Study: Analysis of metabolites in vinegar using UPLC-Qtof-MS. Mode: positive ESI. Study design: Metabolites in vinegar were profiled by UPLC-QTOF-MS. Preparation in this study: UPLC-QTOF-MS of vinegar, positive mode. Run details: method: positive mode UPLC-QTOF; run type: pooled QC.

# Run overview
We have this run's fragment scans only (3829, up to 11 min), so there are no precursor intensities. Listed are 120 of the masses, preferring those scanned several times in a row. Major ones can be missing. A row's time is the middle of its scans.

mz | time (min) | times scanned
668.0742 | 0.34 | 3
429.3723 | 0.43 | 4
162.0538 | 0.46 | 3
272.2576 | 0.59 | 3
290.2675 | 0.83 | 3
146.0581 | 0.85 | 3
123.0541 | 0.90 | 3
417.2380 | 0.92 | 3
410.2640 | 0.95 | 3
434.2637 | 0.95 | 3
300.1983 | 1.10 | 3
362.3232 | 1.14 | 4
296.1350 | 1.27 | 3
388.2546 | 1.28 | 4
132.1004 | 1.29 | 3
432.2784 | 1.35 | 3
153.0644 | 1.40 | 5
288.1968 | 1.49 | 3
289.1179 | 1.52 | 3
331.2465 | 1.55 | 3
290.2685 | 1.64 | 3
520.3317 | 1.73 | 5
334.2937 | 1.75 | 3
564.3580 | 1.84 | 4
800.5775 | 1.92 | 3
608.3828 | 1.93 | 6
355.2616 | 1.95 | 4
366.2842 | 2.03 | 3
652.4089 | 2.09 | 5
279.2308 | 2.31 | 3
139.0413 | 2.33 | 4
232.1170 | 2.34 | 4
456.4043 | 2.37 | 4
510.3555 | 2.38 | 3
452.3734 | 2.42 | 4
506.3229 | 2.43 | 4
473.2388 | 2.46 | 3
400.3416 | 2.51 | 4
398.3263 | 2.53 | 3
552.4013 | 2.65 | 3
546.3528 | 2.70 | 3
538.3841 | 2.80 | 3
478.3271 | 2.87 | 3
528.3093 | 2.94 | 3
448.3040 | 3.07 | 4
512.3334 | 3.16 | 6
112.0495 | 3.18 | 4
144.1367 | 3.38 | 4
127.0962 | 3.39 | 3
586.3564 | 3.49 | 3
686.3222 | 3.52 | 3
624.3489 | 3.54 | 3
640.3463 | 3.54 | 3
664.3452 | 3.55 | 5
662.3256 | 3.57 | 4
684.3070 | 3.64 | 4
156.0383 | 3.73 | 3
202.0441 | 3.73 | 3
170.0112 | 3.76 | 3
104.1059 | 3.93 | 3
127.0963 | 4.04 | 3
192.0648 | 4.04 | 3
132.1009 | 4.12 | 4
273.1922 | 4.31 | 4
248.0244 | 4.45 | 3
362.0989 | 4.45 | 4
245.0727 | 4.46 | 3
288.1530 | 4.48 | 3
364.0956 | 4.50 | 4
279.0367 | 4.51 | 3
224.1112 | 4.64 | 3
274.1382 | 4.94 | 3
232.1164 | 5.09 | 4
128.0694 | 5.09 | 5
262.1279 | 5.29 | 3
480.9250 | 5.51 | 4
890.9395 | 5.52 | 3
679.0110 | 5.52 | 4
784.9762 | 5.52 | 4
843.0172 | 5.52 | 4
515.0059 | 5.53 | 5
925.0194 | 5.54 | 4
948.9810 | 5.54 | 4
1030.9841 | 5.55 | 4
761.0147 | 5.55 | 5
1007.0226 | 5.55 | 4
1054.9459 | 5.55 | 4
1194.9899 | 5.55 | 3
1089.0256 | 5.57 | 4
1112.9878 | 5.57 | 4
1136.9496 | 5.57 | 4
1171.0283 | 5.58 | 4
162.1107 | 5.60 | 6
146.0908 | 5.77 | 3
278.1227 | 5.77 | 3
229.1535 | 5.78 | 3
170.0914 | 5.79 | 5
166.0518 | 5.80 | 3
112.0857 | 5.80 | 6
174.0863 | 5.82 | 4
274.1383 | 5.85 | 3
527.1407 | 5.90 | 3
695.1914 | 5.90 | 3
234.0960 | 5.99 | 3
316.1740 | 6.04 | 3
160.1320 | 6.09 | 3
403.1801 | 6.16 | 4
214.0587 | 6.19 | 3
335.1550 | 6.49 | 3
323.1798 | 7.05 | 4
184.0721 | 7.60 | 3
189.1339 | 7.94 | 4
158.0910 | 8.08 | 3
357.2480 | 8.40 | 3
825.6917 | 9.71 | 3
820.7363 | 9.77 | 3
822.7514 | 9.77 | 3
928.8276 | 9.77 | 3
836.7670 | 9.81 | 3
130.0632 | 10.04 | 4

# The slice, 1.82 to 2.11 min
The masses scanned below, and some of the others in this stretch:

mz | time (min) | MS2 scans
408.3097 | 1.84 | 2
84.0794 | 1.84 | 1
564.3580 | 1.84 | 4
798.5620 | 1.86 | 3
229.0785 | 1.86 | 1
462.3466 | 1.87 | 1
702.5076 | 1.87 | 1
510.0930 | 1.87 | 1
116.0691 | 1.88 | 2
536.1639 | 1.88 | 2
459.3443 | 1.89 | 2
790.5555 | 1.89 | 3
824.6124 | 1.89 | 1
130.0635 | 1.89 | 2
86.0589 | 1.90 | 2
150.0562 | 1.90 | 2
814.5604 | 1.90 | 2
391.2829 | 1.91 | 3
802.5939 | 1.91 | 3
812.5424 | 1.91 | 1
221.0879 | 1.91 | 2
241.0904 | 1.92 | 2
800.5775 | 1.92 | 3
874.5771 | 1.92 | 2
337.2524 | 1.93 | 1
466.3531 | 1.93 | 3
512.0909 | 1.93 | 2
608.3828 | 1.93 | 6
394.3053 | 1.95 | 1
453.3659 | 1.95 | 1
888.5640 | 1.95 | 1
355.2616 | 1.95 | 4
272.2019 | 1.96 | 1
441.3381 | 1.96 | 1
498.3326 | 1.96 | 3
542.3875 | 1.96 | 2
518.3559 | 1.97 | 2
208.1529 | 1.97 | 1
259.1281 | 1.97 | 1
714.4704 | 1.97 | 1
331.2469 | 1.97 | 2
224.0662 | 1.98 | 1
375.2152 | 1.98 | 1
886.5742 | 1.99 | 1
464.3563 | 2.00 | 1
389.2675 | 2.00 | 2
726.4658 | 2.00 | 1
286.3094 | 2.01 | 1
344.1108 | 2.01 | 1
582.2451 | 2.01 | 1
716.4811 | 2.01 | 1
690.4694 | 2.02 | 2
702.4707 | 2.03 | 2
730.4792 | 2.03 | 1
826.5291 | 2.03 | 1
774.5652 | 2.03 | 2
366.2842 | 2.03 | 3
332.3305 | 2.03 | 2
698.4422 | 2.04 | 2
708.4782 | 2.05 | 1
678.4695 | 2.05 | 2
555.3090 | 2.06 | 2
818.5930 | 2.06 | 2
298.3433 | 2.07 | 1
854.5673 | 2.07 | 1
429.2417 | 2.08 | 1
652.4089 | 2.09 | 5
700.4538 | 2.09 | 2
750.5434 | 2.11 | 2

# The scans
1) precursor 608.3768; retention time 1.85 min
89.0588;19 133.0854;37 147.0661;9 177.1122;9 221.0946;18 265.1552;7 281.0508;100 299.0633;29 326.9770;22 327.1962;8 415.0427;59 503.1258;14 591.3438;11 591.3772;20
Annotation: By mass alone: 89.0588 C4H9O2+. Commonly read as 89.0588 (polyethylene glycol unit), though other structures fit.

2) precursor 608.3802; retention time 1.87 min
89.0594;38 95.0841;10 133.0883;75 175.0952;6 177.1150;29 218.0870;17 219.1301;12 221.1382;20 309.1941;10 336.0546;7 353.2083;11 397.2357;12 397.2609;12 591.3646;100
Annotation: The ion is C26H58NO14+. Likely class: Organooxygen compounds.
Assigned peaks:
221.1382 C10H21O5+
175.0952 C8H15O4+
95.0841 C7H11+
89.0594 C4H9O2+

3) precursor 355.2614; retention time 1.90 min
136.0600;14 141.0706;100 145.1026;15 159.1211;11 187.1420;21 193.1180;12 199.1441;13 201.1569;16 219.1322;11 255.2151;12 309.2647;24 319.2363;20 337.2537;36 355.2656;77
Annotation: Best ion formula, uncertain: C24H35O2+.

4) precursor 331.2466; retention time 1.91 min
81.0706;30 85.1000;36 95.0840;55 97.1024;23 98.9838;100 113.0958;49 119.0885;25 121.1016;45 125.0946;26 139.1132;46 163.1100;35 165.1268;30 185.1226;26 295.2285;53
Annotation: Best ion formula, uncertain: C18H35O5+.
Assigned peaks:
295.2285 C18H31O3+ (2 H2O lost)
165.1268 C11H17O+
163.1100 C11H15O+
125.0946 C8H13O+
121.1016 C9H13+
113.0958 C7H13O+
97.1024 C7H13+
95.0840 C7H11+
85.1000 C6H13+
81.0706 C6H9+

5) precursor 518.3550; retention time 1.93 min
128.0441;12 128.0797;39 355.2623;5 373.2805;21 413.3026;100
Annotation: Formula candidates: C29H48N3O5+, score 0.10.

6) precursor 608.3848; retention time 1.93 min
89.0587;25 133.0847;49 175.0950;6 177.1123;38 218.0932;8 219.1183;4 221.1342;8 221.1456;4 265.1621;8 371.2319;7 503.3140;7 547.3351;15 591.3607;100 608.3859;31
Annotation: [M+NH4]+ of C26H54O14, probably HO-PEG13-OH, OCCOCCOCCOCCOCCOCCOCCOCCOCCOCCOCCOCCOCCO. Likely class: Organooxygen compounds.
Assigned peaks:
608.3859 precursor
591.3607 C26H55O14+ (NH3 lost)
547.3351 C24H51O13+ (C2H7NO lost)
265.1621 C12H25O6+
221.1342 C17H17+
219.1183 C17H15+
177.1123 C8H17O4+
175.0950 C8H15O4+
133.0847 C6H13O3+
89.0587 C4H9O2+
Structure candidates for C26H54O14 [M+NH4]+, most likely first:
0.83 HO-PEG13-OH, OCCOCCOCCOCCOCCOCCOCCOCCOCCOCCOCCOCCOCCO
0.17 something else

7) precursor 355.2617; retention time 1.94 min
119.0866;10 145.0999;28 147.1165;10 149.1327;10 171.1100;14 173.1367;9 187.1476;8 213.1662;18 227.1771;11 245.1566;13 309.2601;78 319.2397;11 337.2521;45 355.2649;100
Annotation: The ion is C24H35O2+. Likely class: Steroids and steroid derivatives.
Assigned peaks:
355.2649 precursor
337.2521 C24H33O+ (H2O lost)
319.2397 C24H31+ (2 H2O lost)
227.1771 C17H23+ (C7H12O2 lost)
187.1476 C14H19+ (C10H16O2 lost)
149.1327 C11H17+
147.1165 C11H15+
145.0999 C11H13+
119.0866 C9H11+

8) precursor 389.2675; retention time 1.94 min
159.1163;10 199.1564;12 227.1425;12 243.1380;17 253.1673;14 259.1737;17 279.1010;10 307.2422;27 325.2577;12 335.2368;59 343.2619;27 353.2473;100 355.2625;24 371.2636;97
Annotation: Ion C24H37O4+, likely [M+H]+ of C24H36O4; structure open. Likely class: Steroids and steroid derivatives.
Assigned peaks:
353.2473 C24H33O2+ (2 H2O lost)
343.2619 C23H35O2+ (CH2O2 lost)
335.2368 C24H31O+ (3 H2O lost)
307.2422 C23H31+
243.1380 C16H19O2+ (C8H18O2 lost)
227.1425 C16H19O+ (C8H18O3 lost)
159.1163 C12H15+
Structure candidates, most likely first:
0.25 3,12-Diketocholanic acid, CC(CCC(=O)O)C1CCC2C3CCC4CC(=O)CCC4(C)C3CC(=O)C12C as [M+H]+
0.10 3beta-Hydroxy-11-oxo-5beta-chol-8-en-24-oic Acid, CC(CCC(=O)O)C1CCC2C3=C(C(=O)CC21C)C1(C)CCC(O)CC1CC3 as [M+H]+
0.04 3beta,7alpha,12alpha-Trihydroxychol-5-en-24-oic Acid, CC(CCC(=O)O)C1CCC2C3C(O)C=C4CC(O)CCC4(C)C3CC(O)C12C as [M+H-H2O]+
0.04 7alpha-hydroxy-3-oxochol-4-en-24-oate, CC(CCC(=O)O)C1CCC2C3C(O)CC4=CC(=O)CCC4(C)C3CCC12C as [M+H]+
0.57 something else

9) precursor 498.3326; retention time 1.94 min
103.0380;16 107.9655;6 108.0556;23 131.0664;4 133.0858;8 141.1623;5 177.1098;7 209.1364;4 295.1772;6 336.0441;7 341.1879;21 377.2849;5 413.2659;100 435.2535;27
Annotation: By mass alone: 141.1623 C10H21+, 103.0380 C4H7O3+.

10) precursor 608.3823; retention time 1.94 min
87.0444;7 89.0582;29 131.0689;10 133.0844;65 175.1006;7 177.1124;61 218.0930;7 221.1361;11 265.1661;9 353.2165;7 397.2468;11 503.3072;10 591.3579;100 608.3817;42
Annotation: [M+NH4]+ of C26H54O14, probably HO-PEG13-OH, OCCOCCOCCOCCOCCOCCOCCOCCOCCOCCOCCOCCOCCO.
Assigned peaks:
608.3817 precursor
591.3579 C26H55O14+ (NH3 lost)
503.3072 C22H47O12+ (C4H11NO2 lost)
221.1361 C10H21O5+
177.1124 C8H17O4+
133.0844 C6H13O3+
131.0689 C6H11O3+
89.0582 C4H9O2+
87.0444 C4H7O2+
Structure candidates for C26H54O14 [M+NH4]+, most likely first:
0.84 HO-PEG13-OH, OCCOCCOCCOCCOCCOCCOCCOCCOCCOCCOCCOCCOCCO
0.16 something else

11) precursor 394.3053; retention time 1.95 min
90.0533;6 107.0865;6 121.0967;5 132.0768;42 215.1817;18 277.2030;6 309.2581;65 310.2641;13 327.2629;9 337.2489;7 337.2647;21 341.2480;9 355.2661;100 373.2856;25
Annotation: Formula candidates: C20H45NO4P+, score 0.35. By mass alone: 107.0865 C8H11+, 90.0533 C3H8NO2+.

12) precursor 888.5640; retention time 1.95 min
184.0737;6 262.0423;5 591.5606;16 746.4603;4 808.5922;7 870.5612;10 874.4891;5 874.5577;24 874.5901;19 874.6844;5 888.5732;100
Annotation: Neutral losses: H2O to 870.5612, HPO3 to 808.5922.

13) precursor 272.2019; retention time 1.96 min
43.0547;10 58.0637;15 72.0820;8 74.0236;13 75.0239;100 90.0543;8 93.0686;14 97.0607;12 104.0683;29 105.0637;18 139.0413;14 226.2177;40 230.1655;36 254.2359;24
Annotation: By mass alone: 105.0637 C3H9N2O2+, 72.0820 C4H10N+, 58.0637 C3H8N+, 43.0547 C3H7+.

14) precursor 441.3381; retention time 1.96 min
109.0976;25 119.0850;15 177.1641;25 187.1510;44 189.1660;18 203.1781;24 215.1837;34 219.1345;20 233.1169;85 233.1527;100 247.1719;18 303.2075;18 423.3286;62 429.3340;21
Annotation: Best ion formula, uncertain: C29H45O3+. Another ion of the same compound would help confirm this.
Assigned peaks:
423.3286 C29H43O2+ (H2O lost)
233.1527 C15H21O2+
233.1169 C14H17O3+
219.1345 C14H19O2+
203.1781 C15H23+
177.1641 C13H21+
119.0850 C9H11+

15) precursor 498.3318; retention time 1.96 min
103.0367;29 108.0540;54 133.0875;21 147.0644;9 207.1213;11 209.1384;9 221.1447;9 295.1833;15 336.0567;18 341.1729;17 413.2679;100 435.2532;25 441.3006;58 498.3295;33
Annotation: By mass alone: 103.0367 C4H7O3+.

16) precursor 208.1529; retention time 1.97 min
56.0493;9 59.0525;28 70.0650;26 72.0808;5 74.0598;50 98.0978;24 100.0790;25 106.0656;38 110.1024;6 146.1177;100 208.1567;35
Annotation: Best ion formula, uncertain: C9H22NO4+.
Assigned peaks:
146.1177 C7H16NO2+ (C2H6O2 lost)
106.0656 C7H8N+
98.0978 C6H12N+
74.0598 C3H8NO+ (C6H14O3 lost)
72.0808 C4H10N+ (C5H12O4 lost)
70.0650 C4H8N+
56.0493 C3H6N+

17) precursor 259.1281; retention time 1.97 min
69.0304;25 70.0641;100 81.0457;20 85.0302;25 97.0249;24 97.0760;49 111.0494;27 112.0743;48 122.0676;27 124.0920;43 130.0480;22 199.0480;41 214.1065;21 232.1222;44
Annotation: Best ion formula, uncertain: C11H19N2O5+.
Assigned peaks:
214.1065 C10H16NO4+ (CH3NO lost)
130.0480 C5H8NO3+ (C6H11NO2 lost)
112.0743 C6H10NO+ (C5H9NO4 lost)
97.0760 C5H9N2+ (C6H10O5 lost)
81.0457 C4H5N2+ (C7H14O5 lost)
70.0641 C4H8N+ (C7H11NO5 lost)

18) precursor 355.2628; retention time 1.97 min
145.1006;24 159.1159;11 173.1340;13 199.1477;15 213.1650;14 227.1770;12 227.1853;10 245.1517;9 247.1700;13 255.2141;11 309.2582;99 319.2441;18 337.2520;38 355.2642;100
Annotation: The ion is C24H35O2+. Likely class: Steroids and steroid derivatives.
Assigned peaks:
355.2642 precursor
337.2520 C24H33O+ (H2O lost)
319.2441 C24H31+ (2 H2O lost)
309.2582 C23H33+ (CH2O2 lost)
247.1700 C16H23O2+ (C8H12 lost)
245.1517 C16H21O2+ (C8H14 lost)
227.1770 C17H23+ (C7H12O2 lost)
213.1650 C16H21+ (C8H14O2 lost)
199.1477 C15H19+ (C9H16O2 lost)
159.1159 C12H15+ (C12H20O2 lost)
145.1006 C11H13+

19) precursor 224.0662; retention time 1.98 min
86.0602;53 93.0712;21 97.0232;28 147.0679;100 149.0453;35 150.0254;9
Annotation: Formula candidates: C9H10N3O4+, score 0.58. The first would be C9H9N3O4 as [M+H]+. By mass alone: 86.0602 C4H8NO+.

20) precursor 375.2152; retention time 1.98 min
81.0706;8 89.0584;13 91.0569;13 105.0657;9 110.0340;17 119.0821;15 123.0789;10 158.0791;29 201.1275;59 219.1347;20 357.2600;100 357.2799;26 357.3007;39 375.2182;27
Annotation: By mass alone: 89.0584 C4H9O2+, 81.0706 C6H9+.

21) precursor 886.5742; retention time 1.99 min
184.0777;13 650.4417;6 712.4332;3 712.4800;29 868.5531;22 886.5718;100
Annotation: Best ion formula, uncertain: C45H86NNaO12P+. Another ion of the same compound would help confirm this.

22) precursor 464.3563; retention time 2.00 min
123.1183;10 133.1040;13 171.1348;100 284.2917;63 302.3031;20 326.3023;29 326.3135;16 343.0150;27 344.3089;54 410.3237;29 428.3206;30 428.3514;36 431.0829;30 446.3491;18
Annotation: Neutral losses: H2O to 446.3491, 3 H2O to 410.3237, C6H10O5 to 302.3031, C6H12O6 to 284.2917.

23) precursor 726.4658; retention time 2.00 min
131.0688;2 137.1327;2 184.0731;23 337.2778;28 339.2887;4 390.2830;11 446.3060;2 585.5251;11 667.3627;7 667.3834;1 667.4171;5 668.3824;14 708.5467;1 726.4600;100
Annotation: Likely the lipid PS 33:3 (C39H70NO10P, [M+H-H2O]+).
Assigned peaks:
726.4600 precursor
668.3824 C35H59NO9P+ (C4H10 lost)
390.2830 C20H40NO6+
339.2887 C21H39O3+
137.1327 C10H17+
131.0688 C6H11O3+

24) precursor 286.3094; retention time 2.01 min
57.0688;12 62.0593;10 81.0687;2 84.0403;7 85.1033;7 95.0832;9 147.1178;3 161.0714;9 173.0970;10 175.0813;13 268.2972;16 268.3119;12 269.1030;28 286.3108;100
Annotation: Neutral losses: H2O to 268.2972. By mass alone: 62.0593 C2H8NO+, 57.0688 C4H9+.

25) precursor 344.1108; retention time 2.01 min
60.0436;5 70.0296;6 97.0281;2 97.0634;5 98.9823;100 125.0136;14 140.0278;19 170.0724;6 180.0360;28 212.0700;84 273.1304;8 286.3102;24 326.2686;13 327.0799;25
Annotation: Neutral losses: C5H8O4 to 212.0700. By mass alone: 70.0296 C3H4NO+, 60.0436 C2H6NO+.

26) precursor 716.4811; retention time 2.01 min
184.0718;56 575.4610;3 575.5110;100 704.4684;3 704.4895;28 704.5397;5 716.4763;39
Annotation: Best ion formula, uncertain: C38H71NO9P+.

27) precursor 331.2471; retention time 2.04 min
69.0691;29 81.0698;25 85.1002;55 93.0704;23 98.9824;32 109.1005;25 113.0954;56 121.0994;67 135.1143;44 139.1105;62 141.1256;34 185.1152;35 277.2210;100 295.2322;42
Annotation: Best ion formula, uncertain: C18H35O5+. This scan alone may not settle the call.
Assigned peaks:
185.1152 C10H17O3+ (C8H18O2 lost)
141.1256 C9H17O+ (C9H18O4 lost)
139.1105 C9H15O+ (C9H20O4 lost)
121.0994 C9H13+
113.0954 C7H13O+
109.1005 C8H13+
93.0704 C7H9+
85.1002 C6H13+
81.0698 C6H9+
69.0691 C5H9+

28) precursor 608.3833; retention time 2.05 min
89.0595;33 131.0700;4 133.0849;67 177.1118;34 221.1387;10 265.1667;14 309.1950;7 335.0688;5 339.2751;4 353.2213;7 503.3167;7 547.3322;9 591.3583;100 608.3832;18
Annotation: [M+NH4]+ of C26H54O14, probably HO-PEG13-OH, OCCOCCOCCOCCOCCOCCOCCOCCOCCOCCOCCOCCOCCO.
Assigned peaks:
608.3832 precursor
591.3583 C26H55O14+ (NH3 lost)
547.3322 C24H51O13+ (C2H7NO lost)
221.1387 C10H21O5+
177.1118 C8H17O4+
133.0849 C6H13O3+
131.0700 C6H11O3+
89.0595 C4H9O2+
Structure candidates for C26H54O14 [M+NH4]+, most likely first:
0.84 HO-PEG13-OH, OCCOCCOCCOCCOCCOCCOCCOCCOCCOCCOCCOCCOCCO
0.16 something else

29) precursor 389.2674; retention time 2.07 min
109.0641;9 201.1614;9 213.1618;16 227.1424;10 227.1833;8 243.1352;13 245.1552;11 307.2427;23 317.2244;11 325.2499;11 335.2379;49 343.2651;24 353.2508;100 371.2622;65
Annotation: The ion is C24H37O4+. This scan alone may not settle the call.

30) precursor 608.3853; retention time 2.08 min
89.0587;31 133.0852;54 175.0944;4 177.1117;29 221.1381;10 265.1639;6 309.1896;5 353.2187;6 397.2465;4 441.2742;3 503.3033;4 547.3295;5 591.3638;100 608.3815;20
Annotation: The ion is C26H58NO14+. Likely class: Organooxygen compounds.
Assigned peaks:
608.3815 precursor
547.3295 C24H51O13+ (C2H7NO lost)
309.1896 C14H29O7+
265.1639 C12H25O6+
221.1381 C10H21O5+
177.1117 C8H17O4+
133.0852 C6H13O3+
89.0587 C4H9O2+

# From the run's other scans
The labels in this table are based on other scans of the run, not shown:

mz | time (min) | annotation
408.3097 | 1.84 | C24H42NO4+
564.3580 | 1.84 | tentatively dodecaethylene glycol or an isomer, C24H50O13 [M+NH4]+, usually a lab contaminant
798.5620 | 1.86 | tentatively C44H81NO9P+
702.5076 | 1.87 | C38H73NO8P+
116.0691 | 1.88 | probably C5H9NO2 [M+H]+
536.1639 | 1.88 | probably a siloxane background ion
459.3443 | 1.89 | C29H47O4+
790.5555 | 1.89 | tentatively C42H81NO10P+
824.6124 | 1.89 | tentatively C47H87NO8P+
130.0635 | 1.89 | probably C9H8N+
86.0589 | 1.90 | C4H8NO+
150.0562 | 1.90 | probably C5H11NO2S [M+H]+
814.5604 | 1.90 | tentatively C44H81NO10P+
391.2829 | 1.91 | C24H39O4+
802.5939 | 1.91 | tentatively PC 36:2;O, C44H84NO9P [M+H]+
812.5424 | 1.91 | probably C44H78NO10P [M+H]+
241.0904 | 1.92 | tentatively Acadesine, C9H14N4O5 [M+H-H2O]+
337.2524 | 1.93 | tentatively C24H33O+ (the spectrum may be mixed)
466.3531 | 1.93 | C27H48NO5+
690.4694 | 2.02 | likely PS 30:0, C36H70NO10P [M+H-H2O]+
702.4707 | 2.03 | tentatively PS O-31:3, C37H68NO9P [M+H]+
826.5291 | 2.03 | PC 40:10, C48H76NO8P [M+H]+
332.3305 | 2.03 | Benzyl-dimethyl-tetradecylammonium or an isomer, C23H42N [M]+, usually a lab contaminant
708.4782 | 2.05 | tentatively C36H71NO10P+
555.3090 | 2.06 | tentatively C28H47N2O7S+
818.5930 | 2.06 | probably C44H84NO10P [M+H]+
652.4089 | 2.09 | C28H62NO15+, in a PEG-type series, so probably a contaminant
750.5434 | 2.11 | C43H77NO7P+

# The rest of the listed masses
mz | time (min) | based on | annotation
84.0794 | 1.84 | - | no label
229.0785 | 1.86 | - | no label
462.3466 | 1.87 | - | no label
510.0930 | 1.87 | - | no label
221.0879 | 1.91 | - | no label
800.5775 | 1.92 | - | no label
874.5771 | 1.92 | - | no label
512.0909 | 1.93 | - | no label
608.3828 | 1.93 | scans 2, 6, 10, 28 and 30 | likely HO-PEG13-OH, C26H54O14 [M+NH4]+, usually a lab contaminant
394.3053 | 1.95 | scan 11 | no label
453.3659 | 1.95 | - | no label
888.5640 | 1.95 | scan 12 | no label
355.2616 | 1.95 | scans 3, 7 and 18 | tentatively C24H35O2+
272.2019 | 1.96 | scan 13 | no label
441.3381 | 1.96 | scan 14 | tentatively C29H45O3+
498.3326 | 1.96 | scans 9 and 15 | no label
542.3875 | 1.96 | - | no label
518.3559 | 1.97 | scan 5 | no label
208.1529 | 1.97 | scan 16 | tentatively C9H22NO4+
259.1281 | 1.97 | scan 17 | tentatively C11H19N2O5+
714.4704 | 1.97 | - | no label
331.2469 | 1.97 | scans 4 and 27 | tentatively C18H35O5+
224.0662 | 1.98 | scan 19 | no label
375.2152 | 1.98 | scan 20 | no label
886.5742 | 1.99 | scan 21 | tentatively C45H86NNaO12P+
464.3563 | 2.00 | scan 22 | no label
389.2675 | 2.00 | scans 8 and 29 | probably C24H36O4 [M+H]+
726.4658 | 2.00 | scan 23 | likely PS 33:3, C39H70NO10P [M+H-H2O]+
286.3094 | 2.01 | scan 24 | no label
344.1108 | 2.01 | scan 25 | no label
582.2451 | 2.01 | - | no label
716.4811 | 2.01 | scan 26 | tentatively C38H71NO9P+
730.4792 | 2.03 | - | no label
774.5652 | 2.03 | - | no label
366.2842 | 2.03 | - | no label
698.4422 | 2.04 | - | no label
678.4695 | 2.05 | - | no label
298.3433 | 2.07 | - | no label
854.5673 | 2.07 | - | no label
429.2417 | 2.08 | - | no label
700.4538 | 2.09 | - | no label